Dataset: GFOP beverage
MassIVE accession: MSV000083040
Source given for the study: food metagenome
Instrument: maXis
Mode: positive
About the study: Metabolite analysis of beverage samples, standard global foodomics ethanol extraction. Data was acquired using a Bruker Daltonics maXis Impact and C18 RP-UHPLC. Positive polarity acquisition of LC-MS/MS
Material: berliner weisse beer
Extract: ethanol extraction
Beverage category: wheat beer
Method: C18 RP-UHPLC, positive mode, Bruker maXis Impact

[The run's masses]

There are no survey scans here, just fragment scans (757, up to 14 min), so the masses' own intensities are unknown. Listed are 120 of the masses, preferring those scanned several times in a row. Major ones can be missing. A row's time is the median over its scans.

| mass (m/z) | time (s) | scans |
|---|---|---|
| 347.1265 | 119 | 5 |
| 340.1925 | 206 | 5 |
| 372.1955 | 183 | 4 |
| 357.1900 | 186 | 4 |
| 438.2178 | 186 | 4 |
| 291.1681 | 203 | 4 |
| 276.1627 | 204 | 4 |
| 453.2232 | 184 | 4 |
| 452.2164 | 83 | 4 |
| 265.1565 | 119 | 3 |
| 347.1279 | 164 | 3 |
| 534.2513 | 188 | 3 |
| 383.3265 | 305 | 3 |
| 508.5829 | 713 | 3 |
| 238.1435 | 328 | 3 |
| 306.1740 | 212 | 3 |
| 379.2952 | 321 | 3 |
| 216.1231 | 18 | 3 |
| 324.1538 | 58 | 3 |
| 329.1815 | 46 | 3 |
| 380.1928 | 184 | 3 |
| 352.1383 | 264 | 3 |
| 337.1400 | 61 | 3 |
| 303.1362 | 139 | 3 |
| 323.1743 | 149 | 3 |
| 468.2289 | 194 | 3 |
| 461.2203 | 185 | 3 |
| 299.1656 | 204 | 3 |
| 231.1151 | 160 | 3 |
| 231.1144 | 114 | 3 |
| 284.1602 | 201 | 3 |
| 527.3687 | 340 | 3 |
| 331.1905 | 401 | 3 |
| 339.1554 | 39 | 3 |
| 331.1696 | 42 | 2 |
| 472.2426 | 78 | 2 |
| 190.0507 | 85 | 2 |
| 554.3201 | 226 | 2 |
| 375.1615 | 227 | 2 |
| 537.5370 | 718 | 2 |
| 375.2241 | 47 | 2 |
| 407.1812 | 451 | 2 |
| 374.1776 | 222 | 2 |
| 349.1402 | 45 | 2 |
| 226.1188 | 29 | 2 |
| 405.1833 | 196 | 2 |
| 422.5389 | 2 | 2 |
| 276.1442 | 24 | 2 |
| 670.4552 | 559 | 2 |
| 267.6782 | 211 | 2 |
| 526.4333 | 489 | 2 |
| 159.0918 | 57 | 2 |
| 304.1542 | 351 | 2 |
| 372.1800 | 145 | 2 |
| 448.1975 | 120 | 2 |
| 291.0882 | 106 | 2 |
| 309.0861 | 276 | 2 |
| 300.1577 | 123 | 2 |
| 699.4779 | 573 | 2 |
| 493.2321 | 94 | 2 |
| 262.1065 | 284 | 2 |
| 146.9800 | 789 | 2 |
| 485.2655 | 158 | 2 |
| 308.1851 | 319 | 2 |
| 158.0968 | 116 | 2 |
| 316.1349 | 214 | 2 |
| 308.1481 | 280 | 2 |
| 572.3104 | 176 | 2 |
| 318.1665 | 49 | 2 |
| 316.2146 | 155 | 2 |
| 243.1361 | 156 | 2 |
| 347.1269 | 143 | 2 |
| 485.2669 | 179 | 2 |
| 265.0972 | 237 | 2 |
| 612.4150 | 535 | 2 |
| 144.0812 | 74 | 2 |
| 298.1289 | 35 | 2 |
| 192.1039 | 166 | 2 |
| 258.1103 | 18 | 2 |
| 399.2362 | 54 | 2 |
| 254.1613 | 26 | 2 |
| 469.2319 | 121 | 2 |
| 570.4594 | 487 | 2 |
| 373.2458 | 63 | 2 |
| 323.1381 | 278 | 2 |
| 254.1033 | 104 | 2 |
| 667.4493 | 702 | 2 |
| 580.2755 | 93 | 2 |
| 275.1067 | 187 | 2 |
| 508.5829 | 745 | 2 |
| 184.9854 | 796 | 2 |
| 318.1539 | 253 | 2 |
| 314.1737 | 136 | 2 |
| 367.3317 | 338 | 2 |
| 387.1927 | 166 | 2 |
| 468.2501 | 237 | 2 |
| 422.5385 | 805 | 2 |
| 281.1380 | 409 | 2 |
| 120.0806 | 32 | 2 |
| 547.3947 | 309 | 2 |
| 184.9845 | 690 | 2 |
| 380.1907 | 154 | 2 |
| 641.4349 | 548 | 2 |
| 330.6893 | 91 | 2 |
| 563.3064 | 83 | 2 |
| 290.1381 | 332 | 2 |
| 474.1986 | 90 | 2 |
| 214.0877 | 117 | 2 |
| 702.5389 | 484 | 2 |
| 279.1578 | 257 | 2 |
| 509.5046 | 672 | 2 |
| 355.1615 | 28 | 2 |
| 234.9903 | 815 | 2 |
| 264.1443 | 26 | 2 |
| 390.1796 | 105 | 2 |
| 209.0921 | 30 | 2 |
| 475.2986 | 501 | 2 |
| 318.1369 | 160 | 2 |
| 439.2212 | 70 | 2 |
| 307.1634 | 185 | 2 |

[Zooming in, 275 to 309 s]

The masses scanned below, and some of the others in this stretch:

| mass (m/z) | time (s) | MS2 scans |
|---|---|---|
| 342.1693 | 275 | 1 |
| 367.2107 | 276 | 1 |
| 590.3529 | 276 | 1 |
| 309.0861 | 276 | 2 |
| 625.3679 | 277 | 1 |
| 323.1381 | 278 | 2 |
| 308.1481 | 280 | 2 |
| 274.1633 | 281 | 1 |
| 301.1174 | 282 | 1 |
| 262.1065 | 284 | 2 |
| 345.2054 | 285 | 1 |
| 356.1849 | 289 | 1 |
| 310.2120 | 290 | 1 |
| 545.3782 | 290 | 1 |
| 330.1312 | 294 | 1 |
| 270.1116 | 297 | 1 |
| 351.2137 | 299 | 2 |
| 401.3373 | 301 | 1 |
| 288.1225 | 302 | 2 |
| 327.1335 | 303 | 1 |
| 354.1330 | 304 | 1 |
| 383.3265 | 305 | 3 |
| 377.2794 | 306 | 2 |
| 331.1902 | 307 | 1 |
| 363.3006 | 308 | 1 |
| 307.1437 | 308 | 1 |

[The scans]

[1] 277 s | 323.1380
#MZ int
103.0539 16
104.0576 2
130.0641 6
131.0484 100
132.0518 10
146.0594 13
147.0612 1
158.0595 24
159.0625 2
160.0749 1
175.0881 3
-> Tentatively O=C(C=Cc1ccccc1)NCCC1(O)C(=O)Nc2ccccc21 (C19H18N2O3, [M+H]+). Confidence 0.68.
Chance of each structure for C19H18N2O3 [M+H]+:
  O=C(C=Cc1ccccc1)NCCC1(O)C(=O)Nc2ccccc21 (0.68)
  not listed (0.32)
Peak assignments:
  103.0539 C8H7+
  130.0641 C9H8N+
  131.0484 C9H7O+
  146.0594 C9H8NO+
  158.0595 C10H8NO+

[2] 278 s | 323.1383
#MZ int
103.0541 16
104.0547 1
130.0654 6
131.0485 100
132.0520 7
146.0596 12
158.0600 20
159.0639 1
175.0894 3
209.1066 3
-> Tentatively O=C(C=Cc1ccccc1)NCCC1(O)C(=O)Nc2ccccc21 (C19H18N2O3, [M+H]+). Confidence 0.68.
Chance of each structure for C19H18N2O3 [M+H]+:
  O=C(C=Cc1ccccc1)NCCC1(O)C(=O)Nc2ccccc21 (0.68)
  not listed (0.32)
Peak assignments:
  103.0541 C8H7+
  130.0654 C9H8N+
  131.0485 C9H7O+
  146.0596 C9H8NO+
  158.0600 C10H8NO+

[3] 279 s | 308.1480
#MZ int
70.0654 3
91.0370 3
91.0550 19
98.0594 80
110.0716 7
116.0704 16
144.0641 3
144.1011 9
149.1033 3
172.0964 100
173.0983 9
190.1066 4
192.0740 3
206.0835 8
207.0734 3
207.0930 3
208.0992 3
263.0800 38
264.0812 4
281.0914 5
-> Best ion formula, uncertain: C16H22NO5+. Confidence 0.73.
Peak assignments:
  91.0550 C7H7+
  98.0594 C5H8NO+
  116.0704 C5H10NO2+
  144.1011 C7H14NO2+
  172.0964 C8H14NO3+
  190.1066 C8H16NO4+

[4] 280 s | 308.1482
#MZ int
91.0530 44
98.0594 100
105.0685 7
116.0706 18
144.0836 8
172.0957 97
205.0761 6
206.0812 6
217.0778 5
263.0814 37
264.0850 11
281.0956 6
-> Best ion formula, uncertain: C16H22NO5+. Confidence 0.73.
Peak assignments:
  91.0530 C7H7+
  98.0594 C5H8NO+
  105.0685 C8H9+
  116.0706 C5H10NO2+
  172.0957 C8H14NO3+
  206.0812 C11H12NO3+

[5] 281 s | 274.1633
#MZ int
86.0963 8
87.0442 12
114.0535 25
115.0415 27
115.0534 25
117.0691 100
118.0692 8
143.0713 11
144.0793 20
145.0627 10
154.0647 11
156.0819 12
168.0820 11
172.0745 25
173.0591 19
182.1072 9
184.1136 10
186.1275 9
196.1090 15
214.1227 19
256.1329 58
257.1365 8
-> Fragments with one fitting formula: 87.0442 C4H7O2+, 86.0963 C5H12N+. Tentative formulas, best first: C13H24NO5+, score 0.27.

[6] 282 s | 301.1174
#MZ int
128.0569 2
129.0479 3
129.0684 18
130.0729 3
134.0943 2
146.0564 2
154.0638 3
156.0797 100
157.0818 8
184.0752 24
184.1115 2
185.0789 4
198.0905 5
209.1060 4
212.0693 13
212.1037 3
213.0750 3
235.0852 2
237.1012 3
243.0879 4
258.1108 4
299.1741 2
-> C16H17N2O4+; most likely C16H16N2O4 as [M+H]+. No structure assigned. Confidence 0.85.
Peak assignments:
  129.0684 C10H9+
  156.0797 C11H10N+
  184.0752 C12H10NO+
  198.0905 C13H12NO+
  209.1060 C14H13N2+
  212.0693 C13H10NO2+
  258.1108 C15H16NO3+

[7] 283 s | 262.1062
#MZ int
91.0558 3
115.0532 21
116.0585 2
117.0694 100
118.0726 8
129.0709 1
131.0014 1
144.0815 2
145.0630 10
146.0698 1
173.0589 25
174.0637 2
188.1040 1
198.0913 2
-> Ion formula C14H16NO4+; adduct and structure open. Confidence 0.95.
Peak assignments:
  115.0532 C9H7+
  117.0694 C9H9+
  173.0589 C11H9O2+

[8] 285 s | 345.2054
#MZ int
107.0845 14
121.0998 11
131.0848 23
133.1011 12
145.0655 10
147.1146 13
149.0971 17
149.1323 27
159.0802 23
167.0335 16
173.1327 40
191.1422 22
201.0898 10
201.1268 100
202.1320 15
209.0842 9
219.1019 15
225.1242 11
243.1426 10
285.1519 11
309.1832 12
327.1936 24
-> C21H29O4+; most likely C21H28O4 as [M+H]+. No structure assigned. Confidence 0.73.
Chance of each structure for C21H30O5 [M+H-H2O]+:
  Isohumulone, CC(C)=CCC(=O)C1(O)C(O)=C(C(=O)CC(C)C)C(=O)C1CC=C(C)C (0.10)
  not listed (0.90)
Peak assignments:
  107.0845 C8H11+
  121.0998 C9H13+
  131.0848 C10H11+
  133.1011 C10H13+
  145.0655 C10H9O+
  149.0971 C10H13O+
  149.1323 C11H17+
  159.0802 C11H11O+
  167.0335 C8H7O4+
  173.1327 C13H17+
  191.1422 C13H19O+
  201.0898 C13H13O2+
  201.1268 C14H17O+
  219.1019 C13H15O3+
  309.1832 C21H25O2+
  327.1936 C21H27O3+

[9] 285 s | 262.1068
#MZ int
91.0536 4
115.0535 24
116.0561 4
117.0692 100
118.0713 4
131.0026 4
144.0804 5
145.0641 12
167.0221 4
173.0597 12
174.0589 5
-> Ion formula C14H16NO4+; adduct and structure open. Confidence 0.95.
Peak assignments:
  115.0535 C9H7+
  117.0692 C9H9+
  144.0804 C10H10N+
  145.0641 C10H9O+
  173.0597 C11H9O2+

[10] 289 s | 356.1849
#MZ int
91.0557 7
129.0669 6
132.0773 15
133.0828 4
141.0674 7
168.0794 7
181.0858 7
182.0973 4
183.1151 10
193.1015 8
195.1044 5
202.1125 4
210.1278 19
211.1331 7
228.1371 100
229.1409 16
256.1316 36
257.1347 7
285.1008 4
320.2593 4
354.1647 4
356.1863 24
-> Best ion formula, uncertain: C21H26NO4+. Confidence 0.88.
Peak assignments:
  91.0557 C7H7+
  168.0794 C12H10N+
  181.0858 C10H13O3+
  183.1151 C14H15+
  193.1015 C15H13+
  210.1278 C15H16N+
  228.1371 C15H18NO+
  256.1316 C16H18NO2+
  356.1863 C21H26NO4+ precursor

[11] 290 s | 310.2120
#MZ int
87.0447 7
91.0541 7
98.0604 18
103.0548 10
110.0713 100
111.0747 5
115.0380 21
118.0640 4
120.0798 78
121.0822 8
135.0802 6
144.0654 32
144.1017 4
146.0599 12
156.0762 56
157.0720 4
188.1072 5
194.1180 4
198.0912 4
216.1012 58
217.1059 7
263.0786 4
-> [M+H]+ of C10:0 N-Acyl Histidine (C16H27N3O3); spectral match. c1nc(CC(NC(=O)CCCCCCCCC)C(=O)O)c[nH]1.
Peak assignments:
  87.0447 C4H7O2+
  91.0541 C7H7+
  98.0604 C5H8NO+
  103.0548 C8H7+
  110.0713 C5H8N3+ histidine immonium
  115.0380 C5H7O3+
  118.0640 C8H8N+
  120.0798 C8H10N+
  135.0802 C9H11O+
  144.0654 C6H10NO3+
  144.1017 C7H14NO2+
  146.0599 C9H8NO+
  156.0762 C6H10N3O2+ (*NC(Cc1c[nH]cn1)C(=O)O)
  194.1180 C11H16NO2+

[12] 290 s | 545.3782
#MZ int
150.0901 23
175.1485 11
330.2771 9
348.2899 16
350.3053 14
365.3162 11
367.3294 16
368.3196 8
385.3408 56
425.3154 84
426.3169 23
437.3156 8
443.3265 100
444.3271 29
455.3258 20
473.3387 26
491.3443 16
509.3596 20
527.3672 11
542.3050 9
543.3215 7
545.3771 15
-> Neutral losses: H2O to 527.3672, 2 H2O to 509.3596, 3 H2O to 491.3443, C6H12O6 to 365.3162. Tentative formulas, best first: C32H53N2O3S+, score 0.19.

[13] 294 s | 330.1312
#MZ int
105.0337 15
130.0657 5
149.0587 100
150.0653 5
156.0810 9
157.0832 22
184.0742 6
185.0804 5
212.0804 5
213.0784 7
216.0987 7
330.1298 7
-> Fragments with one fitting formula: 156.0810 C11H10N+, 130.0657 C9H8N+. Tentative formulas, best first: C16H21NNaO5+, score 0.13.

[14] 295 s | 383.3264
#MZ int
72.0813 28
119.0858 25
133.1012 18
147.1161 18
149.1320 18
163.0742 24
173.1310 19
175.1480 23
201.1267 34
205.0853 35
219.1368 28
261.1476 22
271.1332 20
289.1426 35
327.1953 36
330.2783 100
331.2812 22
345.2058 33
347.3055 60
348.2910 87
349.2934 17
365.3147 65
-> C22H43N2O3+; most likely C22H42N2O3 as [M+H]+. No structure assigned. Confidence 0.97.
Peak assignments:
  72.0813 C4H10N+
  119.0858 C9H11+
  133.1012 C10H13+
  147.1161 C11H15+
  149.1320 C11H17+
  163.0742 C10H11O2+
  173.1310 C13H17+
  175.1480 C13H19+
  201.1267 C14H17O+
  330.2783 C22H36NO+
  347.3055 C22H39N2O+
  348.2910 C22H38NO2+
  365.3147 C22H41N2O2+

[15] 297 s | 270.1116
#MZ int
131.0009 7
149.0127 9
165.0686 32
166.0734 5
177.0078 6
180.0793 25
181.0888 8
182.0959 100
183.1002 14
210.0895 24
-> Best ion formula, uncertain: C16H16NO3+. Another ion of the same compound would help confirm this. Confidence 0.84.
Peak assignments:
  165.0686 C13H9+
  180.0793 C13H10N+
  182.0959 C13H12N+
  210.0895 C14H12NO+

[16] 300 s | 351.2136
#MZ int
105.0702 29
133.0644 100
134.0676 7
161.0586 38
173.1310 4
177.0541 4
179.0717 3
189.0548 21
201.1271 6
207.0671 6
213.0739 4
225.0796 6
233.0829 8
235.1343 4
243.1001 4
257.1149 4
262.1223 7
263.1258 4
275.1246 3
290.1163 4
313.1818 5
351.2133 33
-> Best ion formula, uncertain: C20H31O5+. Confidence 0.52.
Peak assignments:
  105.0702 C8H9+
  133.0644 C9H9O+
  161.0586 C10H9O2+
  189.0548 C11H9O3+
  201.1271 C14H17O+
  207.0671 C11H11O4+
  213.0739 C10H13O5+
  351.2133 C20H31O5+ precursor

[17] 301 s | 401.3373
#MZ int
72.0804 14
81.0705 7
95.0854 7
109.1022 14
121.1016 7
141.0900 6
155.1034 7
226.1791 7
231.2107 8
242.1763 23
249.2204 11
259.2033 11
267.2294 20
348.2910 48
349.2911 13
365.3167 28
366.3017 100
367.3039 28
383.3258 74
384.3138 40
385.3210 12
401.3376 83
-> C22H45N2O4+; most likely C22H44N2O4 as [M+H]+. No structure assigned. Confidence 0.88.
Peak assignments:
  72.0804 C4H10N+
  81.0705 C6H9+
  95.0854 C7H11+
  109.1022 C8H13+
  121.1016 C9H13+
  141.0900 C8H13O2+
  226.1791 C13H24NO2+
  242.1763 C13H24NO3+
  259.2033 C13H27N2O3+
  267.2294 C17H31O2+
  348.2910 C22H38NO2+
  365.3167 C22H41N2O2+
  366.3017 C22H40NO3+
  383.3258 C22H43N2O3+
  384.3138 C22H42NO4+
  401.3376 C22H45N2O4+ precursor

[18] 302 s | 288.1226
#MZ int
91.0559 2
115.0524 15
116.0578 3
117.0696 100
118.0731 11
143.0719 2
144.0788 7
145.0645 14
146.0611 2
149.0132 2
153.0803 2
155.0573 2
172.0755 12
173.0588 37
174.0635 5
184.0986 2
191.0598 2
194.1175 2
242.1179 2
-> C16H18NO4+; most likely C16H17NO4 as [M+H]+. No structure assigned. Confidence 0.96.
Peak assignments:
  117.0696 C9H9+
  145.0645 C10H9O+
  172.0755 C11H10NO+
  173.0588 C11H9O2+

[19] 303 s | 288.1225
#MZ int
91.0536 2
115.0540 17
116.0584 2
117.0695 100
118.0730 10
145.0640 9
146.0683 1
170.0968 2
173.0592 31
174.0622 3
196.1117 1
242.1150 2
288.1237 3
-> Ion formula C16H18NO4+; adduct and structure open. Confidence 1.00.
Peak assignments:
  115.0540 C9H7+
  117.0695 C9H9+
  145.0640 C10H9O+
  173.0592 C11H9O2+
  288.1237 C16H18NO4+ precursor

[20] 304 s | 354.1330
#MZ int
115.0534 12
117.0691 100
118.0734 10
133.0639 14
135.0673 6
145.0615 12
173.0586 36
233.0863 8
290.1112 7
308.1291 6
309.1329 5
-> Best ion formula, uncertain: C20H20NO5+. Confidence 0.55.
Peak assignments:
  115.0534 C9H7+
  117.0691 C9H9+
  133.0639 C9H9O+
  173.0586 C11H9O2+
  308.1291 C19H18NO3+

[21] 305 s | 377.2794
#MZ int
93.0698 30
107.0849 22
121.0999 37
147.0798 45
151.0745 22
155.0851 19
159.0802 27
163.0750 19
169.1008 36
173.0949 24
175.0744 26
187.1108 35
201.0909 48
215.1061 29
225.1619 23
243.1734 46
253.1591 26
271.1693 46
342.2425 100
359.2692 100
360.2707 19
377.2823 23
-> C22H37N2O3+; most likely C22H36N2O3 as [M+H]+. No structure assigned. Confidence 0.71.
Peak assignments:
  93.0698 C7H9+
  107.0849 C8H11+
  121.0999 C9H13+
  147.0798 C10H11O+
  151.0745 C9H11O2+
  155.0851 C12H11+
  159.0802 C11H11O+
  163.0750 C10H11O2+
  169.1008 C13H13+
  173.0949 C12H13O+
  175.0744 C11H11O2+
  187.1108 C13H15O+
  201.0909 C13H13O2+
  225.1619 C12H21N2O2+
  243.1734 C17H23O+
  342.2425 C22H32NO2+
  359.2692 C22H35N2O2+
  377.2823 C22H37N2O3+ precursor

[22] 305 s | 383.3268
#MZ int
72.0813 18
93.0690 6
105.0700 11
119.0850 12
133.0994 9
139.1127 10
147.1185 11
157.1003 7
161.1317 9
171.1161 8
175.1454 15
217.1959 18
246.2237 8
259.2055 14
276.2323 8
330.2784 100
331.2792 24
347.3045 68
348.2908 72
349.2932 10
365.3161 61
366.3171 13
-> Ion formula C22H43N2O3+; adduct and structure open. Confidence 0.98.
Peak assignments:
  72.0813 C4H10N+
  93.0690 C7H9+
  105.0700 C8H9+
  119.0850 C9H11+
  139.1127 C9H15O+
  157.1003 C12H13+
  161.1317 C12H17+
  171.1161 C13H15+
  175.1454 C8H19N2O2+
  330.2784 C22H36NO+
  347.3045 C22H39N2O+
  348.2908 C22H38NO2+
  365.3161 C22H41N2O2+

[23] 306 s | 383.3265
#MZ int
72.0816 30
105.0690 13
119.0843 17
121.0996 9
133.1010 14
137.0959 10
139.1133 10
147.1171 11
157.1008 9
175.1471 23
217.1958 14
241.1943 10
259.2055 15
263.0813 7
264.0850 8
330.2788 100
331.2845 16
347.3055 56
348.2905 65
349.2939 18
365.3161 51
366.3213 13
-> C22H43N2O3+; most likely C22H42N2O3 as [M+H]+. No structure assigned. Confidence 0.96.
Peak assignments:
  72.0816 C4H10N+
  105.0690 C8H9+
  119.0843 C9H11+
  121.0996 C9H13+
  133.1010 C10H13+
  137.0959 C9H13O+
  139.1133 C9H15O+
  147.1171 C11H15+
  157.1008 C12H13+
  175.1471 C13H19+
  330.2788 C22H36NO+
  347.3055 C22H39N2O+
  348.2905 C22H38NO2+
  365.3161 C22H41N2O2+

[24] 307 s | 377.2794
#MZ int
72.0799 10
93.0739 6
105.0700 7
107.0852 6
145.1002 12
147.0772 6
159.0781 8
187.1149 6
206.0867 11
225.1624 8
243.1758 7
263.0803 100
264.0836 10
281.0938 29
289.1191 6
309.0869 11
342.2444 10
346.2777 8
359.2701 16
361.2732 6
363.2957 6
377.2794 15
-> Best ion formula, uncertain: C22H37N2O3+. This scan alone may not settle the call. Much of the strong signal is not assigned to this ion.

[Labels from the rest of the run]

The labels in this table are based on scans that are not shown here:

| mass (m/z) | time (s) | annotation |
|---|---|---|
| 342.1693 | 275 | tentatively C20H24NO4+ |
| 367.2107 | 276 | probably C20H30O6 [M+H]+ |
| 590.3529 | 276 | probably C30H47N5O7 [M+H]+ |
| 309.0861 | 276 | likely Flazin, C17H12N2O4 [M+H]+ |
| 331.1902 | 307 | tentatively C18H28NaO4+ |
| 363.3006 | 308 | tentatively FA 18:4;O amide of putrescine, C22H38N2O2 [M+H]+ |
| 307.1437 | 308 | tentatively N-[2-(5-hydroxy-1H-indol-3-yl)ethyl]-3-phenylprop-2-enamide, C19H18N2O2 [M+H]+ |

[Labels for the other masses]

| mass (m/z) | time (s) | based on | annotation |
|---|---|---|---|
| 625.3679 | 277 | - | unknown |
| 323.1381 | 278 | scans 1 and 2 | tentatively O=C(C=Cc1ccccc1)NCCC1(O)C(=O)Nc2ccccc21, C19H18N2O3 [M+H]+ |
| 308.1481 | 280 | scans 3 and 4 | tentatively C16H22NO5+ |
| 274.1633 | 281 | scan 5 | unknown |
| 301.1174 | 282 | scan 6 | probably C16H16N2O4 [M+H]+ |
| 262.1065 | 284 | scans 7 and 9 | C14H16NO4+ |
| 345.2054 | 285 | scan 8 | probably C21H28O4 [M+H]+ |
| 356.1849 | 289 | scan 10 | tentatively C21H26NO4+ |
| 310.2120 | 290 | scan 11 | putatively C10:0 N-Acyl Histidine, C16H27N3O3 [M+H]+ |
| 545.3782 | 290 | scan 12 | unknown |
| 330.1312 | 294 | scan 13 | unknown |
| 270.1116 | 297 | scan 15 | tentatively C16H16NO3+ |
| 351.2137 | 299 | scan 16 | tentatively C20H31O5+ |
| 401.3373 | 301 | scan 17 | probably C22H44N2O4 [M+H]+ |
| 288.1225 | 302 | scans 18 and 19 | probably C16H17NO4 [M+H]+ |
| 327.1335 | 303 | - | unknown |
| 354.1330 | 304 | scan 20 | tentatively C20H20NO5+ |
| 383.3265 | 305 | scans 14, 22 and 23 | probably C22H42N2O3 [M+H]+ |
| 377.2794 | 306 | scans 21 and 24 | probably C22H36N2O3 [M+H]+ |